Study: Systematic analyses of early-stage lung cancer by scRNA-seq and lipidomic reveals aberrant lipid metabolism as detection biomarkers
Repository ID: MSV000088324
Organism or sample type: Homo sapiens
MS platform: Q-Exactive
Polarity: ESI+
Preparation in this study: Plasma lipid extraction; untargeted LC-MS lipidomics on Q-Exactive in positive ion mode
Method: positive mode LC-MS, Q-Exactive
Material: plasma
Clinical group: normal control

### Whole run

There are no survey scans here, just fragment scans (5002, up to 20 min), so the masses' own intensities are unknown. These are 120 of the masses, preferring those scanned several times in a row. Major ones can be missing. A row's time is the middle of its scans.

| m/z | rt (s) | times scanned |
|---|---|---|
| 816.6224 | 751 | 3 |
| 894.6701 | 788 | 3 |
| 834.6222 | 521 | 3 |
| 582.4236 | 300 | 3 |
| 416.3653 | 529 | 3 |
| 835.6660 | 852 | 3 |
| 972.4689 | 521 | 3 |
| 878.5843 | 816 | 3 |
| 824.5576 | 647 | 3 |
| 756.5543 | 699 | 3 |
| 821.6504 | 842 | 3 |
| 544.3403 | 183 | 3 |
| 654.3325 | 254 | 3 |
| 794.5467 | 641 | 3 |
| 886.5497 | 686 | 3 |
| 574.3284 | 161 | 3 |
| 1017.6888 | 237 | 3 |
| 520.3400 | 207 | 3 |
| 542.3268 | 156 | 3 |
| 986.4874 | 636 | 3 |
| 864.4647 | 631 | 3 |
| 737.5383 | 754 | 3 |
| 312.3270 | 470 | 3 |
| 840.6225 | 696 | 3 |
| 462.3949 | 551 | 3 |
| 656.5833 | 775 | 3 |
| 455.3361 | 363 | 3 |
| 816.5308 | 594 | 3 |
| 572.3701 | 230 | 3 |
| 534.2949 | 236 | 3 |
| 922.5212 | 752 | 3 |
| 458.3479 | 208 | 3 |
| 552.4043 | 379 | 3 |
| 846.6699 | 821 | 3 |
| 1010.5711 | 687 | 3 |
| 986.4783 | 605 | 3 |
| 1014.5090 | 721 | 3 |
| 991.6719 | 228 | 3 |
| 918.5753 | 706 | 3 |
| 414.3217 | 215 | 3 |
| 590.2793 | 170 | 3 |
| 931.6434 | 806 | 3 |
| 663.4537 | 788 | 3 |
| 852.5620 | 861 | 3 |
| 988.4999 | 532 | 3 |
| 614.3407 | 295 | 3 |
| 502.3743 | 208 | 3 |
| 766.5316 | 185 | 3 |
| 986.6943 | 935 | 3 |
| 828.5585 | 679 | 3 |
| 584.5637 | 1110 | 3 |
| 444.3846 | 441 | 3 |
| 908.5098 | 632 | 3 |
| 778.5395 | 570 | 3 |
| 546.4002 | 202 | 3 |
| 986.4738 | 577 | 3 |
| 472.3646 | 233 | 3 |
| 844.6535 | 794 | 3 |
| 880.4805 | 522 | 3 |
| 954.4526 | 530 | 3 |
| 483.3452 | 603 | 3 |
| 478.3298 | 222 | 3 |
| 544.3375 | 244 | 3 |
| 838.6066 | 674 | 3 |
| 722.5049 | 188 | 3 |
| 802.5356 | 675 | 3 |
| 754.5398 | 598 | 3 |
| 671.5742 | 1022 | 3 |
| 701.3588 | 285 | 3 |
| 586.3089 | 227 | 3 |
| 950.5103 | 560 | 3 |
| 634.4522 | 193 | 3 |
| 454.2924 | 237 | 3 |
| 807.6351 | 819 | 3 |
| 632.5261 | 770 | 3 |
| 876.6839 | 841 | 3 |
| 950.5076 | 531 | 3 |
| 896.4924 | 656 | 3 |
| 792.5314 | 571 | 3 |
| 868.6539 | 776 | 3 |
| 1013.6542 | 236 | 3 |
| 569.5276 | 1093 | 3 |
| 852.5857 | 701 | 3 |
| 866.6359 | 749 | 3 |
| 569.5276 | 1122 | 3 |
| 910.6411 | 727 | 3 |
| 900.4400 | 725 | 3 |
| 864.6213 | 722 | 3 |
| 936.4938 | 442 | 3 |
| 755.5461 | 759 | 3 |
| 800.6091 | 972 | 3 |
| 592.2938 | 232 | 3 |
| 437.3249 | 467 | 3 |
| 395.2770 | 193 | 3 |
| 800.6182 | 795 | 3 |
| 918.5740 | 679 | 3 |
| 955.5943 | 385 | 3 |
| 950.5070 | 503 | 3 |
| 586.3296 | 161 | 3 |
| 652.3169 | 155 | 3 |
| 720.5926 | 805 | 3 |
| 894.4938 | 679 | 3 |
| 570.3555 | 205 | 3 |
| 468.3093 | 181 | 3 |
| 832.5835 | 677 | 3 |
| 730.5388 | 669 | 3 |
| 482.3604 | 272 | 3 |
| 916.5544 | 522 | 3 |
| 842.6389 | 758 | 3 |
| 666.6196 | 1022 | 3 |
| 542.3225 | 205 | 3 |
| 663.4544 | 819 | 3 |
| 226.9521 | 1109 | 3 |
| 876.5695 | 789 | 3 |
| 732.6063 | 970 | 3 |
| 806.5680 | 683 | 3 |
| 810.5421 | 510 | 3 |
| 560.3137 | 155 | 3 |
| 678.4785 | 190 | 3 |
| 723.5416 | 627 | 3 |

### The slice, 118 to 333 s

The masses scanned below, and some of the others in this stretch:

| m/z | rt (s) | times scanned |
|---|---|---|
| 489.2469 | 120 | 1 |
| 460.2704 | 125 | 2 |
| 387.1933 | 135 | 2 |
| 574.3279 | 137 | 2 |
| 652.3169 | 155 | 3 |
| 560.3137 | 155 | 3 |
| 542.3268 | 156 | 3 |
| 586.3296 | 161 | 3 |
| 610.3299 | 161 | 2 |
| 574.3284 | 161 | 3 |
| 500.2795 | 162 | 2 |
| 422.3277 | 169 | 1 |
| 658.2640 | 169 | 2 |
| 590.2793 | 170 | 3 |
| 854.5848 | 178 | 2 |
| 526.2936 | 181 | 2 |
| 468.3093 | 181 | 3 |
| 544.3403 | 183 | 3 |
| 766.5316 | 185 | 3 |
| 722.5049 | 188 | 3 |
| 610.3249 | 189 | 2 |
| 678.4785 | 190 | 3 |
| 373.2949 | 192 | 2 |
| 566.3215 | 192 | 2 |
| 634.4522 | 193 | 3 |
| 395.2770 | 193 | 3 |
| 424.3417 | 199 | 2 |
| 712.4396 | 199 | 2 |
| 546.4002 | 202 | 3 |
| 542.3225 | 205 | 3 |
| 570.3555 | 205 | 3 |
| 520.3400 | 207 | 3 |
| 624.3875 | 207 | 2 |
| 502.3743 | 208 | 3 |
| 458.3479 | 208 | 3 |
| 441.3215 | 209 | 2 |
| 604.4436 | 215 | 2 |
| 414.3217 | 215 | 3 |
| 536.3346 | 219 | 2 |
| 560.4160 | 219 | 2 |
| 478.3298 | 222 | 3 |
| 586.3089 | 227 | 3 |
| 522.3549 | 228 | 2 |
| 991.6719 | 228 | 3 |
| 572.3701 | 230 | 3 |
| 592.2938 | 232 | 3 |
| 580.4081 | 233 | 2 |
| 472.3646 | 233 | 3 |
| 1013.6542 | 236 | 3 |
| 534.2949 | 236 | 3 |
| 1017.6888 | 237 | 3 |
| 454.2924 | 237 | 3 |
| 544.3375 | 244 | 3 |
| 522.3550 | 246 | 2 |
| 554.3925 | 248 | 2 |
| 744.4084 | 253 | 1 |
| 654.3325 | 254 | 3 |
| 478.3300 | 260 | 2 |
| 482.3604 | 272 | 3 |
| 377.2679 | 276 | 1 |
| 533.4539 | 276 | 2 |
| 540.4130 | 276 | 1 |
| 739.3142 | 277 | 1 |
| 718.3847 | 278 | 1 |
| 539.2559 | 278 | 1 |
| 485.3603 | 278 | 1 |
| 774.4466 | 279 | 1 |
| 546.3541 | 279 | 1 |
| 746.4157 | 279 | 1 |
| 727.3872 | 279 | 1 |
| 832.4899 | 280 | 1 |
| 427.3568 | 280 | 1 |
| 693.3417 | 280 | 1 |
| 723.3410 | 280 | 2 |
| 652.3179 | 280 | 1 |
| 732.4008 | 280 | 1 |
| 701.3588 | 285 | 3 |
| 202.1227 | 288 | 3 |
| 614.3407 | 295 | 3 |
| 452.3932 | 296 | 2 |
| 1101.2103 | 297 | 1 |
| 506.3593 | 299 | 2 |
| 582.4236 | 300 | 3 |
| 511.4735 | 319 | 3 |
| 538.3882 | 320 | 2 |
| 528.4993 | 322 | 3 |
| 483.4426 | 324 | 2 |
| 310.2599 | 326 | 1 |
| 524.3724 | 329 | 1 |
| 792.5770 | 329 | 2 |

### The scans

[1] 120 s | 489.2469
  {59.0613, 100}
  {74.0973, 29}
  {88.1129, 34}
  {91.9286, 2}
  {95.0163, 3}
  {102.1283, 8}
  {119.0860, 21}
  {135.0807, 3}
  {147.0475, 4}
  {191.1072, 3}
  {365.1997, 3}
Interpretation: Tentative composition C27H37O8+. Another ion of the same compound would help confirm this. Some main peaks are unassigned, so the spectrum may be mixed.

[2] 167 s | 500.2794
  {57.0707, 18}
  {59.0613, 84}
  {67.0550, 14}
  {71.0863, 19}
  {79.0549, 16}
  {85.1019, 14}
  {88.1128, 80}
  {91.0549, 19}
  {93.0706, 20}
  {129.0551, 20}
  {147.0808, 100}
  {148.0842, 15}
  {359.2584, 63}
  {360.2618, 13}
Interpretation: Fragments are those of a lysophosphatidylethanolamine. Mass fits LPE 20:5, C25H42NO7P, as [M+H]+. The chain is known only by its carbons and double bonds.
Peak formulas, by exact mass: m/z 57.0707 C4H9+ | m/z 67.0550 C5H7+ | m/z 71.0863 C5H11+ | m/z 79.0549 C6H7+ | m/z 85.1019 C6H13+ | m/z 88.1128 C5H14N+ | m/z 91.0549 C7H7+ | m/z 93.0706 C7H9+ | m/z 129.0551 C6H9O3+ | m/z 147.0808 C10H11O+ | m/z 359.2584 C23H35O3+

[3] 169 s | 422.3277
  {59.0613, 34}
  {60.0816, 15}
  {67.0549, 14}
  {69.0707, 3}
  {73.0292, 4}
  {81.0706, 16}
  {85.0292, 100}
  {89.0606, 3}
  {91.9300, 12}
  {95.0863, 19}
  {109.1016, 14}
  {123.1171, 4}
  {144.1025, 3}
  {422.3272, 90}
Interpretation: Ion formula C25H44NO4+; adduct and structure open. (p = 1.00). Class: Fatty Acyls.
Peak formulas, by exact mass: m/z 60.0816 C3H10N+ | m/z 67.0549 C5H7+ | m/z 73.0292 C3H5O2+ | m/z 81.0706 C6H9+ | m/z 85.0292 C4H5O2+ | m/z 95.0863 C7H11+ | m/z 109.1016 C8H13+ | m/z 123.1171 C9H15+ | m/z 422.3272 C25H44NO4+ precursor

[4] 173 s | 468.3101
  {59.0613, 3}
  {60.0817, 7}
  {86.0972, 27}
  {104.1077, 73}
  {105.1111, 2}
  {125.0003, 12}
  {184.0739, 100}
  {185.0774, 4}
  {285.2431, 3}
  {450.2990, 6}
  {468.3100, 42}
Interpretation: Level 3: LPC 14:0 | C22H46NO7P | [M+H]+. Branching and the place of the chain on the backbone are not determined.
Peak formulas, by exact mass: m/z 60.0817 C3H10N+ | m/z 86.0972 C5H12N+ | m/z 104.1077 C5H14NO+ | m/z 125.0003 C2H6O4P+ | m/z 184.0739 C5H15NO4P+ | m/z 450.2990 C22H45NO6P+ (loss of H2O) | m/z 468.3100 C22H47NO7P+ precursor

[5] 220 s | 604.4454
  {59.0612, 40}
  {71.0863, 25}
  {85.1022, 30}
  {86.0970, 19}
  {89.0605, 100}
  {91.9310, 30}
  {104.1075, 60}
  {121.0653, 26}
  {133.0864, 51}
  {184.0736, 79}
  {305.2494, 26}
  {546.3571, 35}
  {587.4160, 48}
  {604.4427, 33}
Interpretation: Low-mass fragments fit 104.1075 C5H14NO+, 89.0605 C4H9O2+, 86.0970 C5H12N+, 85.1022 C6H13+, 71.0863 C5H11+, 59.0612 C2H7N2+.

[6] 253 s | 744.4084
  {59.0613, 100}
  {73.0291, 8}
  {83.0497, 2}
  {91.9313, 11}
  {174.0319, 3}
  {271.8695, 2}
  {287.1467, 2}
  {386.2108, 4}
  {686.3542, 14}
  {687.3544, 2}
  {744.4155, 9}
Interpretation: Low-mass fragments fit 73.0291 C3H5O2+, 59.0613 C2H7N2+.

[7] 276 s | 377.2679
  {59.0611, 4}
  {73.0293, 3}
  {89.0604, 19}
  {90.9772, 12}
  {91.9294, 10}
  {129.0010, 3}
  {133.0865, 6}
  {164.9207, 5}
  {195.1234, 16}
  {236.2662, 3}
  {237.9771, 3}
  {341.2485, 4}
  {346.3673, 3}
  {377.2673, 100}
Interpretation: Tentative composition C21H38NaO4+. Another ion of the same compound would help confirm this.

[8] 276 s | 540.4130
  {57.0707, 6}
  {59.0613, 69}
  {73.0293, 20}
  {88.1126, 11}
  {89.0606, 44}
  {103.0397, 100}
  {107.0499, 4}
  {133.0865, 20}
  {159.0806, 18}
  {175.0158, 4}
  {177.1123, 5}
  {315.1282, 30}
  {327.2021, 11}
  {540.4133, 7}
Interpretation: Low-mass fragments fit 103.0397 C4H7O3+, 89.0606 C4H9O2+, 88.1126 C5H14N+, 73.0293 C3H5O2+, 59.0613 C2H7N2+, 57.0707 C4H9+.

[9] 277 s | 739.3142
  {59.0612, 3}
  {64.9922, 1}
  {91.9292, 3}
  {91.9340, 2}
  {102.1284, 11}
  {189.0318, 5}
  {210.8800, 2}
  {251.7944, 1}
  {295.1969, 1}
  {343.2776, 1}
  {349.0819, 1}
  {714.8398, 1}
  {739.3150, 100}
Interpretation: Tentative composition C35H58KO10P2+. Another ion of the same compound would help confirm this.

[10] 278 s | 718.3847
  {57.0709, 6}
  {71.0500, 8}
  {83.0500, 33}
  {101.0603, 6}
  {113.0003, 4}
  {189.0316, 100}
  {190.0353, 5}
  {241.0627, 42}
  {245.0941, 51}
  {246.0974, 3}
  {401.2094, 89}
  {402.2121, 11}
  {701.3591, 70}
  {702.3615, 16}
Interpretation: Ion C35H62NO10P2+, likely [M+NH4]+ of C35H58O10P2; structure open. (p = 0.75).
Peak formulas, by exact mass: m/z 57.0709 C4H9+ | m/z 71.0500 C4H7O+ | m/z 83.0500 C5H7O+ | m/z 101.0603 C5H9O2+ | m/z 189.0316 C7H10O4P+ | m/z 241.0627 C11H14O4P+ | m/z 245.0941 C11H18O4P+ | m/z 401.2094 C20H34O6P+ | m/z 701.3591 C35H59O10P2+ (loss of NH3)
Chance of each structure for C35H58O10P2 [M+NH4]+: COP(=O)(OCC(CO)(CO)COP(=O)(OC)Oc1ccc(C(C)(C)C)cc1C(C)(C)C)Oc1ccc(C(C)(C)C)cc1C(C)(C)C (in silico) 0.13 | something else 0.87

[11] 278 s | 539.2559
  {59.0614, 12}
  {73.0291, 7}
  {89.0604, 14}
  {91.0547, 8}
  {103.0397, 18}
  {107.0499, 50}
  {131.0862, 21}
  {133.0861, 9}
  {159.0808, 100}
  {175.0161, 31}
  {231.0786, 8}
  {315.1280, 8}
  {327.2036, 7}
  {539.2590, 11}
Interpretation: Tentative composition C24H46KNaO7P+. Another ion of the same compound would help confirm this. (p = 0.58).
Peak formulas, by exact mass: m/z 73.0291 C3H5O2+ | m/z 91.0547 C7H7+ | m/z 103.0397 C4H7O3+ | m/z 107.0499 C7H7O+ | m/z 131.0862 C10H11+ | m/z 159.0808 C11H11O+ | m/z 539.2590 C24H46KNaO7P+ precursor

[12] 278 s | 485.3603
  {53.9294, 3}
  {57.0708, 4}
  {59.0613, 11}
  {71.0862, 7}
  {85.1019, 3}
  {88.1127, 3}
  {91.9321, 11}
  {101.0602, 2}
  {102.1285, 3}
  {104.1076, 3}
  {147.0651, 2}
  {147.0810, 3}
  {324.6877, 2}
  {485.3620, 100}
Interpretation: Low-mass fragments fit 104.1076 C5H14NO+, 102.1285 C6H16N+, 88.1127 C5H14N+, 85.1019 C6H13+, 71.0862 C5H11+, 59.0613 C2H7N2+, 57.0708 C4H9+.

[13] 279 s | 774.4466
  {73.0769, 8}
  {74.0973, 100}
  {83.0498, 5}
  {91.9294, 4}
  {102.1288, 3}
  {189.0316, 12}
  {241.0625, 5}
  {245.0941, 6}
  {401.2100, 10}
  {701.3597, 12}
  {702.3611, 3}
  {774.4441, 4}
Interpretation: Low-mass fragments fit 74.0973 C4H12N+, 73.0769 C3H9N2+.

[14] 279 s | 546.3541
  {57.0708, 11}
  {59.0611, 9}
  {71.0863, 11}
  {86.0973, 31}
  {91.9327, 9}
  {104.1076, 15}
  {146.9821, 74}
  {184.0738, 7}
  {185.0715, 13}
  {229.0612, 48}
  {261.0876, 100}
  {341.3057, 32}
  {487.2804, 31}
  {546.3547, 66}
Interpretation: Probably LPC 18:0, C26H54NO7P, as [M+Na]+. (p = 0.73).
Peak formulas, by exact mass: m/z 57.0708 C4H9+ | m/z 71.0863 C5H11+ | m/z 86.0973 C5H12N+ | m/z 104.1076 C5H14NO+ | m/z 146.9821 C2H5NaO4P+ | m/z 229.0612 C8H15NaO4P+ | m/z 261.0876 C9H19NaO5P+ | m/z 341.3057 C21H41O3+ | m/z 487.2804 C23H45NaO7P+ (loss of C3H9N) | m/z 546.3547 C26H54NNaO7P+ precursor

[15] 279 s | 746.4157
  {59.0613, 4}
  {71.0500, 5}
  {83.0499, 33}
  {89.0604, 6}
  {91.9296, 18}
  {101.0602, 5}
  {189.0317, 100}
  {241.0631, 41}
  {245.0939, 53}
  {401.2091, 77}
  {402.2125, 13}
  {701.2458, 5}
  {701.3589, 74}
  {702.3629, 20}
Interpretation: Mass differences fit C2H7N to 701.3589. Low-mass fragments fit 89.0604 C4H9O2+.

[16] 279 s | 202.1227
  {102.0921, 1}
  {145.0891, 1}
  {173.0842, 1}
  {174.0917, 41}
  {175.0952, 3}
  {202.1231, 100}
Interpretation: Tentatively 6-ethoxy-2,4-dimethylquinoline, CCOc1ccc2nc(C)cc(C)c2c1 (C13H15NO, [M+H]+). (p = 0.67).
Peak formulas, by exact mass: m/z 174.0917 C11H12NO+ (loss of C2H4) | m/z 202.1231 C13H16NO+ precursor
Chance of each structure for C13H15NO [M+H]+: 6-ethoxy-2,4-dimethylquinoline, CCOc1ccc2nc(C)cc(C)c2c1 0.67 | something else 0.33

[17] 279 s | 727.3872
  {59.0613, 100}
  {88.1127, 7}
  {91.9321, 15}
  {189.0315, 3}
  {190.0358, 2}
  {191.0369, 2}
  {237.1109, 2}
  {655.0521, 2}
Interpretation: Low-mass fragments fit 88.1127 C5H14N+, 59.0613 C2H7N2+.

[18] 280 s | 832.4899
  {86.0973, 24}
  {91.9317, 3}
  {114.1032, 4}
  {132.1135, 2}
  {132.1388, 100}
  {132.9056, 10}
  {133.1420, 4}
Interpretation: Low-mass fragments fit 132.1388 C7H18NO+, 86.0973 C5H12N+.

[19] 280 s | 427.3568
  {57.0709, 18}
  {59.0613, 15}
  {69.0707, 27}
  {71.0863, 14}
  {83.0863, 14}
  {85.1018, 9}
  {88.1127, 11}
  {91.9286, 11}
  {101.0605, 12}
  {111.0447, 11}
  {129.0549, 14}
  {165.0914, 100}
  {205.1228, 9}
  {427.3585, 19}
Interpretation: Tentative composition C29H47O2+. Another ion of the same compound would help confirm this. (p = 0.68).
Peak formulas, by exact mass: m/z 57.0709 C4H9+ | m/z 69.0707 C5H9+ | m/z 71.0863 C5H11+ | m/z 83.0863 C6H11+ | m/z 85.1018 C6H13+ | m/z 101.0605 C5H9O2+ | m/z 111.0447 C6H7O2+ | m/z 165.0914 C10H13O2+ | m/z 205.1228 C13H17O2+ | m/z 427.3585 C29H47O2+ precursor

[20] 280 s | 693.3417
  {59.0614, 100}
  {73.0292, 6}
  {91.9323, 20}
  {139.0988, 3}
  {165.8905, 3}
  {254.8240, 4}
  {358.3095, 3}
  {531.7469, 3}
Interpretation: Low-mass fragments fit 73.0292 C3H5O2+, 59.0614 C2H7N2+.

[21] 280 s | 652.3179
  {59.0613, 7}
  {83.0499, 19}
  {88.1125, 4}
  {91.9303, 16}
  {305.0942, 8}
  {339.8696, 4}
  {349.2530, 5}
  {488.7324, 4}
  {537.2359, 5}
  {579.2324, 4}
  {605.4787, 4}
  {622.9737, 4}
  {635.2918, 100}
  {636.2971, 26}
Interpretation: Candidate ion formulas, none certain: C42H42N3O4+, score 0.18; C36H44F2N3O6+, score 0.11. Mass differences fit NH3 to 635.2918. Low-mass fragments fit 59.0613 C2H7N2+.

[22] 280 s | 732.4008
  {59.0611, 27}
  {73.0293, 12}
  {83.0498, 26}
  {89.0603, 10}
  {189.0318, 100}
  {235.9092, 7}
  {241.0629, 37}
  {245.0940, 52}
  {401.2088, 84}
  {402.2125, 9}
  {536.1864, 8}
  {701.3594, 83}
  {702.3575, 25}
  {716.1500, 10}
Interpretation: Mass differences fit CH5N to 701.3594. Low-mass fragments fit 89.0603 C4H9O2+, 73.0293 C3H5O2+, 59.0611 C2H7N2+.

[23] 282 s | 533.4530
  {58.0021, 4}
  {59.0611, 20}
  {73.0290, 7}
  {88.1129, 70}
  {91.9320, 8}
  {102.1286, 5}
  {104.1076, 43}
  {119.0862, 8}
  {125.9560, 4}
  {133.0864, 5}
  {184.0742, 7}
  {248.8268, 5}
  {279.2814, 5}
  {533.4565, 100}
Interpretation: Tentative composition C32H62NaO4+. Another ion of the same compound would help confirm this. Some main peaks are unassigned, so the spectrum may be mixed.

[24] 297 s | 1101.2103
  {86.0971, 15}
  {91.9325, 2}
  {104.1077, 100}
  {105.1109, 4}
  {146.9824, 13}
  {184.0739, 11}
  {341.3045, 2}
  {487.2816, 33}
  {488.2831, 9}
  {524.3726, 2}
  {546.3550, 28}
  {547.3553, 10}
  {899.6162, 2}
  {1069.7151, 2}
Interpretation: Low-mass fragments fit 104.1077 C5H14NO+, 86.0971 C5H12N+.

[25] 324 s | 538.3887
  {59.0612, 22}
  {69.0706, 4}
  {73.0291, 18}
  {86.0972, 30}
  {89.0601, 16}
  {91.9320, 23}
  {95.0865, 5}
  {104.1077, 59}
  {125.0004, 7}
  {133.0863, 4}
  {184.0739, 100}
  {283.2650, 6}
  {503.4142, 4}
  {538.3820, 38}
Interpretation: Level 3: LPC 19:0 | C27H56NO7P | [M+H]+. Branching and the place of the chain on the backbone are not determined.
Peak formulas, by exact mass: m/z 69.0706 C5H9+ | m/z 73.0291 C3H5O2+ | m/z 86.0972 C5H12N+ | m/z 95.0865 C7H11+ | m/z 104.1077 C5H14NO+ | m/z 125.0004 C2H6O4P+ | m/z 184.0739 C5H15NO4P+ | m/z 283.2650 C18H35O2+

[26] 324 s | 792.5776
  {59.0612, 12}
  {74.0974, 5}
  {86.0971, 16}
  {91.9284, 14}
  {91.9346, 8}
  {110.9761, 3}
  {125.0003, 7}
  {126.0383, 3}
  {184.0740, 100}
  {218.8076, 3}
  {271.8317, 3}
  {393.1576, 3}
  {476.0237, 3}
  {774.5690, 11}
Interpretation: [M+H]+ of PC 34:1;O2, C42H82NO10P. (p = 0.90).
Peak formulas, by exact mass: m/z 74.0974 C4H12N+ | m/z 86.0971 C5H12N+ | m/z 125.0003 C2H6O4P+ | m/z 184.0740 C5H15NO4P+ | m/z 774.5690 C42H81NO9P+ (loss of H2O)

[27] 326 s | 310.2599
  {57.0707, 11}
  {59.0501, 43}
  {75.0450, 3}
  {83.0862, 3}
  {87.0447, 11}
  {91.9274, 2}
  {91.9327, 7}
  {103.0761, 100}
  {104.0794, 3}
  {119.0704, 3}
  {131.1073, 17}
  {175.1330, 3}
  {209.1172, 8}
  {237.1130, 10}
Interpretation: Ion C15H36NO5+, likely [M+NH4]+ of C15H32O5; structure open. (p = 0.97).
Peak formulas, by exact mass: m/z 57.0707 C4H9+ | m/z 59.0501 C3H7O+ | m/z 87.0447 C4H7O2+ | m/z 103.0761 C5H11O2+ | m/z 131.1073 C7H15O2+
Chance of each structure for C15H32O5 [M+NH4]+: CCCCOCCOCCOCOCCOCCCC (in silico) 0.19 | something else 0.81

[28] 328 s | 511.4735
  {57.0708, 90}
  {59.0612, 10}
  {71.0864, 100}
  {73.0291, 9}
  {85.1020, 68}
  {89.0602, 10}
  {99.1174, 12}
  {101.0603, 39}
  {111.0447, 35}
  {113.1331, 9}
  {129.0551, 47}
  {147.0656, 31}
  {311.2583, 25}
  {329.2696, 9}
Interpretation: Ion formula C32H63O4+; adduct and structure open. (p = 0.99).
Peak formulas, by exact mass: m/z 57.0708 C4H9+ | m/z 71.0864 C5H11+ | m/z 73.0291 C3H5O2+ | m/z 85.1020 C6H13+ | m/z 99.1174 C7H15+ | m/z 101.0603 C5H9O2+ | m/z 111.0447 C6H7O2+ | m/z 113.1331 C8H17+ | m/z 129.0551 C6H9O3+ | m/z 147.0656 C6H11O4+ | m/z 311.2583 C19H35O3+ | m/z 329.2696 C19H37O4+

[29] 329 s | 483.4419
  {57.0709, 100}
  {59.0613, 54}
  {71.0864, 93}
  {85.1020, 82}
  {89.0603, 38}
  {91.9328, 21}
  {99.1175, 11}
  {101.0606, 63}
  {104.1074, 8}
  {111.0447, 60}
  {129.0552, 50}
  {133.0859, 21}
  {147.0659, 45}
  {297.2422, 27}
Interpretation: Ion C30H59O4+, likely [M+H]+ of C30H58O4; structure open. (p = 0.96).
Peak formulas, by exact mass: m/z 57.0709 C4H9+ | m/z 71.0864 C5H11+ | m/z 85.1020 C6H13+ | m/z 99.1175 C7H15+ | m/z 101.0606 C5H9O2+ | m/z 111.0447 C6H7O2+ | m/z 129.0552 C6H9O3+ | m/z 147.0659 C6H11O4+ | m/z 297.2422 C18H33O3+
Chance of each structure for C30H58O4 [M+H]+: bis(10-methylundecyl) hexanedioate, CC(C)CCCCCCCCCOC(=O)CCCCC(=O)OCCCCCCCCCC(C)C 0.24 | didodecyl hexanedioate, CCCCCCCCCCCCOC(=O)CCCCC(=O)OCCCCCCCCCCCC 0.09 | bis(2-ethyldecyl) hexanedioate, CCCCCCCCC(CC)COC(=O)CCCCC(=O)OCC(CC)CCCCCCCC 0.05 | bis(2-butyloctyl) hexanedioate, CCCCCCC(CCCC)COC(=O)CCCCC(=O)OCC(CCCC)CCCCCC 0.04 | something else 0.58

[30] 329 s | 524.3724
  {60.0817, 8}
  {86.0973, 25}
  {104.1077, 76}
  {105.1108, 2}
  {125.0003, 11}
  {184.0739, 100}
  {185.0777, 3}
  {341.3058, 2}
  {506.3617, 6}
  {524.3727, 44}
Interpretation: Level 3: LPC 18:0 | C26H54NO7P | [M+H]+.
Peak formulas, by exact mass: m/z 60.0817 C3H10N+ | m/z 86.0973 C5H12N+ | m/z 104.1077 C5H14NO+ | m/z 125.0003 C2H6O4P+ | m/z 184.0739 C5H15NO4P+ | m/z 506.3617 C26H53NO6P+ (loss of H2O) | m/z 524.3727 C26H55NO7P+ precursor

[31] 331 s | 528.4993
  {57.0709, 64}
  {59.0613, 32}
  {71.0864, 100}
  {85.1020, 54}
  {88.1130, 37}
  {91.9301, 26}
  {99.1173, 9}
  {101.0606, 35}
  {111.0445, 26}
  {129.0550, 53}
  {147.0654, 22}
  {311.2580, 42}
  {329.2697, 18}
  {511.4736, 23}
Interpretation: Ion formula C32H66NO4+; adduct and structure open. (p = 0.95). Class: Fatty Acyls.
Peak formulas, by exact mass: m/z 57.0709 C4H9+ | m/z 71.0864 C5H11+ | m/z 85.1020 C6H13+ | m/z 99.1173 C7H15+ | m/z 101.0606 C5H9O2+ | m/z 111.0445 C6H7O2+ | m/z 129.0550 C6H9O3+ | m/z 147.0654 C6H11O4+ | m/z 329.2697 C19H37O4+ | m/z 511.4736 C32H63O4+ (loss of NH3)

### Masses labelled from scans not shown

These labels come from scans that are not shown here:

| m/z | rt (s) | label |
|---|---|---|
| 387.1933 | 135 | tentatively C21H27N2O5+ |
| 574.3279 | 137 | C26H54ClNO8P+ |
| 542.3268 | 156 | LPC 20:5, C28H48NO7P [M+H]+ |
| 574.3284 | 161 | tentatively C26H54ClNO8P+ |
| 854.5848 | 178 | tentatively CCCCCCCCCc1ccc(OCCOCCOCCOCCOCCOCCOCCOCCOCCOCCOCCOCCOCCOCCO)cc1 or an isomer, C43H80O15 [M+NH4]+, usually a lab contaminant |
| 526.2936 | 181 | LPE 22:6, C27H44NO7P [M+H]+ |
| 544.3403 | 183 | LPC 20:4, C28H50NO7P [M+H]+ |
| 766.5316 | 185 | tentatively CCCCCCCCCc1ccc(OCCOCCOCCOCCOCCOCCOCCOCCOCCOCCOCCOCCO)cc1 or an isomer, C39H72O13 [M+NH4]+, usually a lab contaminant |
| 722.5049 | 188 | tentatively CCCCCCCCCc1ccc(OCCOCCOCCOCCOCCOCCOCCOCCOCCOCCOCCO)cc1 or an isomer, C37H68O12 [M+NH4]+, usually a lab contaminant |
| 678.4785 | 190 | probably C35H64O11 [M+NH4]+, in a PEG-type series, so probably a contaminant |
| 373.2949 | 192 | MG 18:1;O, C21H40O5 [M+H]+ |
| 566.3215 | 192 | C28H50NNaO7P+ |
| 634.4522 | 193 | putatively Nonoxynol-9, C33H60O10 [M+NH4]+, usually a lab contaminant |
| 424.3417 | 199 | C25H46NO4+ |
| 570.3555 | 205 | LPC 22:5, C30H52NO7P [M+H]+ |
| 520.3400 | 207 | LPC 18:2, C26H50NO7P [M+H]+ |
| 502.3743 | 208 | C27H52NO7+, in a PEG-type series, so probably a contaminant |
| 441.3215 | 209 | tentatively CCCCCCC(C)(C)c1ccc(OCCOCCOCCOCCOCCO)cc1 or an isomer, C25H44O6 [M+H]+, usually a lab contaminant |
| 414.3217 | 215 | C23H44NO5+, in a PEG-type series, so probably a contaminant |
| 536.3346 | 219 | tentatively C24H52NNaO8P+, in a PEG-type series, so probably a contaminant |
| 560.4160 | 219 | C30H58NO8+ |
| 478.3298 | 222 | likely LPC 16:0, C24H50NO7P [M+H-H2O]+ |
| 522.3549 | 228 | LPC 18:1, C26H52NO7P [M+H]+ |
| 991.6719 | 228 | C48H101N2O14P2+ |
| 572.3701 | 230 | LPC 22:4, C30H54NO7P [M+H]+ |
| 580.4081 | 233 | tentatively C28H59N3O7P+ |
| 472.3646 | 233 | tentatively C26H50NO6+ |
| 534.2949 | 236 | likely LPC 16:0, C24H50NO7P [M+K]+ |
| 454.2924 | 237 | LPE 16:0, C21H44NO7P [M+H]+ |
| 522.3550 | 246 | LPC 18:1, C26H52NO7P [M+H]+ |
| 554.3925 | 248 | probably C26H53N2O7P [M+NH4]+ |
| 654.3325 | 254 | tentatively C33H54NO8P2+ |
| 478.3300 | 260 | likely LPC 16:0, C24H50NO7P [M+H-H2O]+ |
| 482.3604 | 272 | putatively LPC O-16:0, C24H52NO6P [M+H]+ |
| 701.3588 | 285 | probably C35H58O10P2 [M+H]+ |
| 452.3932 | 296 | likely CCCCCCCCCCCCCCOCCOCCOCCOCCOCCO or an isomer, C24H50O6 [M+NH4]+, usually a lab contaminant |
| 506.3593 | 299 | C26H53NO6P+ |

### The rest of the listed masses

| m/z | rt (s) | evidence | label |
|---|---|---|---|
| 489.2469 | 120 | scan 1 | tentatively C27H37O8+ (the spectrum may be mixed) |
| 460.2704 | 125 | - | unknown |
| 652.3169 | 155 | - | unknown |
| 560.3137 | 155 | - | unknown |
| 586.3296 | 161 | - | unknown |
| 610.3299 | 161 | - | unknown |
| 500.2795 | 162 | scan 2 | LPE 20:5, C25H42NO7P [M+H]+ |
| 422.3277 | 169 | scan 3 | C25H44NO4+ |
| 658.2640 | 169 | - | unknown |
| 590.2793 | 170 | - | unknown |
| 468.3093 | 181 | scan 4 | LPC 14:0, C22H46NO7P [M+H]+ |
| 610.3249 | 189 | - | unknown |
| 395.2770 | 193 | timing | probably [M+Na]+ of the molecule that gives 373.2949 (MG 18:1;O) |
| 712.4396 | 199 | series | likely a PEG-type polymer or detergent, one of a series with steps of C2H4O |
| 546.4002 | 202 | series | likely a PEG-type polymer or detergent, one of a series with steps of C2H4O |
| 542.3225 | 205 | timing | probably [M+Na]+ of the molecule that gives 520.3400 (LPC 18:2) |
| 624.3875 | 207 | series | likely a PEG-type polymer or detergent, one of a series with steps of C2H4O |
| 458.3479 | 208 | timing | probably [M+NH4]+ of the molecule that gives 441.3215 (tentatively CCCCCCC(C)(C)c1ccc(OCCOCCOCCOCCOCCO)cc1 or an isomer), usually a lab contaminant |
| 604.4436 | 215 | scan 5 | unknown |
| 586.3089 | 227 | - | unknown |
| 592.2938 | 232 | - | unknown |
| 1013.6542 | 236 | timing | probably [2M+Na]+ of the molecule that gives 534.2949 (likely LPC 16:0) |
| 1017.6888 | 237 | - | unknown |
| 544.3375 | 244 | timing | probably [M+Na]+ of the molecule that gives 522.3550 (LPC 18:1) |
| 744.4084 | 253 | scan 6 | unknown |
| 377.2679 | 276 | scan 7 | tentatively C21H38NaO4+ |
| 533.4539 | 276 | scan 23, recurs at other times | tentatively C32H62NaO4+ (the spectrum may be mixed) (perhaps background, or a peak's tail) |
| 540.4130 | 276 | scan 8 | unknown |
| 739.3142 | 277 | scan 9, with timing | probably [M+K]+ of the molecule that gives 718.3847 (C35H58O10P2) |
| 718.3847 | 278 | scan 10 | probably C35H58O10P2 [M+NH4]+ |
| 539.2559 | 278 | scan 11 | tentatively C24H46KNaO7P+ |
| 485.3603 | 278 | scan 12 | unknown |
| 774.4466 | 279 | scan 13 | unknown |
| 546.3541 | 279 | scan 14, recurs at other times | likely LPC 18:0, C26H54NO7P [M+Na]+ (perhaps background, or a peak's tail) |
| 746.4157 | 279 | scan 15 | unknown |
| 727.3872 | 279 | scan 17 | unknown |
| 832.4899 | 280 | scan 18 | unknown |
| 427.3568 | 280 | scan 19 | tentatively C29H47O2+ |
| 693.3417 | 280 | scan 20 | unknown |
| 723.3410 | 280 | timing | probably [M+Na]+ of the molecule that gives 718.3847 (C35H58O10P2) |
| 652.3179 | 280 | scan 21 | unknown |
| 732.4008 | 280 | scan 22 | unknown |
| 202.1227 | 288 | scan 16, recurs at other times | tentatively 6-ethoxy-2,4-dimethylquinoline, C13H15NO [M+H]+ (perhaps background, or a peak's tail) |
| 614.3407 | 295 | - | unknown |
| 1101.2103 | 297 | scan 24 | unknown |
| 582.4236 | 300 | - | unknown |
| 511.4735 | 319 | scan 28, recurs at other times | C32H63O4+ (perhaps background, or a peak's tail) |
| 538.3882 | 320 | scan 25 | LPC 19:0, C27H56NO7P [M+H]+ |
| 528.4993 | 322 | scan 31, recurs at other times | C32H66NO4+ (perhaps background, or a peak's tail) |
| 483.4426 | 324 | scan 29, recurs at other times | probably C30H58O4 [M+H]+ (perhaps background, or a peak's tail) |
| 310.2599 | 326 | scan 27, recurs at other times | probably C15H32O5 [M+NH4]+ (perhaps background, or a peak's tail) |
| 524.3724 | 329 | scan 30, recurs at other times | LPC 18:0, C26H54NO7P [M+H]+ (perhaps background, or a peak's tail) |
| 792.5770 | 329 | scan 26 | PC 34:1;O2, C42H82NO10P [M+H]+ |

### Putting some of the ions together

- At 192 s, 2 masses probably come from one molecule, MG 18:1;O (C21H40O5): 373.2949 [M+H]+ and 395.2770 [M+Na]+.
- At 207 s, 2 masses probably come from one molecule, LPC 18:2 (C26H50NO7P): 520.3400 [M+H]+ and 542.3225 [M+Na]+.
- At 209 s, 2 masses probably come from one molecule, tentatively CCCCCCC(C)(C)c1ccc(OCCOCCOCCOCCOCCO)cc1 or an isomer (C25H44O6), usually a lab contaminant: 441.3215 [M+H]+ and 458.3479 [M+NH4]+.
- At 236 s, 2 masses probably come from one molecule, likely LPC 16:0 (C24H50NO7P): 534.2949 [M+K]+ and 1013.6542 [2M+Na]+.
- At 246 s, 2 masses probably come from one molecule, LPC 18:1 (C26H52NO7P): 522.3550 [M+H]+ and 544.3375 [M+Na]+.
- At 278 s, 3 masses probably come from one molecule, C35H58O10P2: 718.3847 [M+NH4]+, 723.3410 [M+Na]+ and 739.3142 [M+K]+.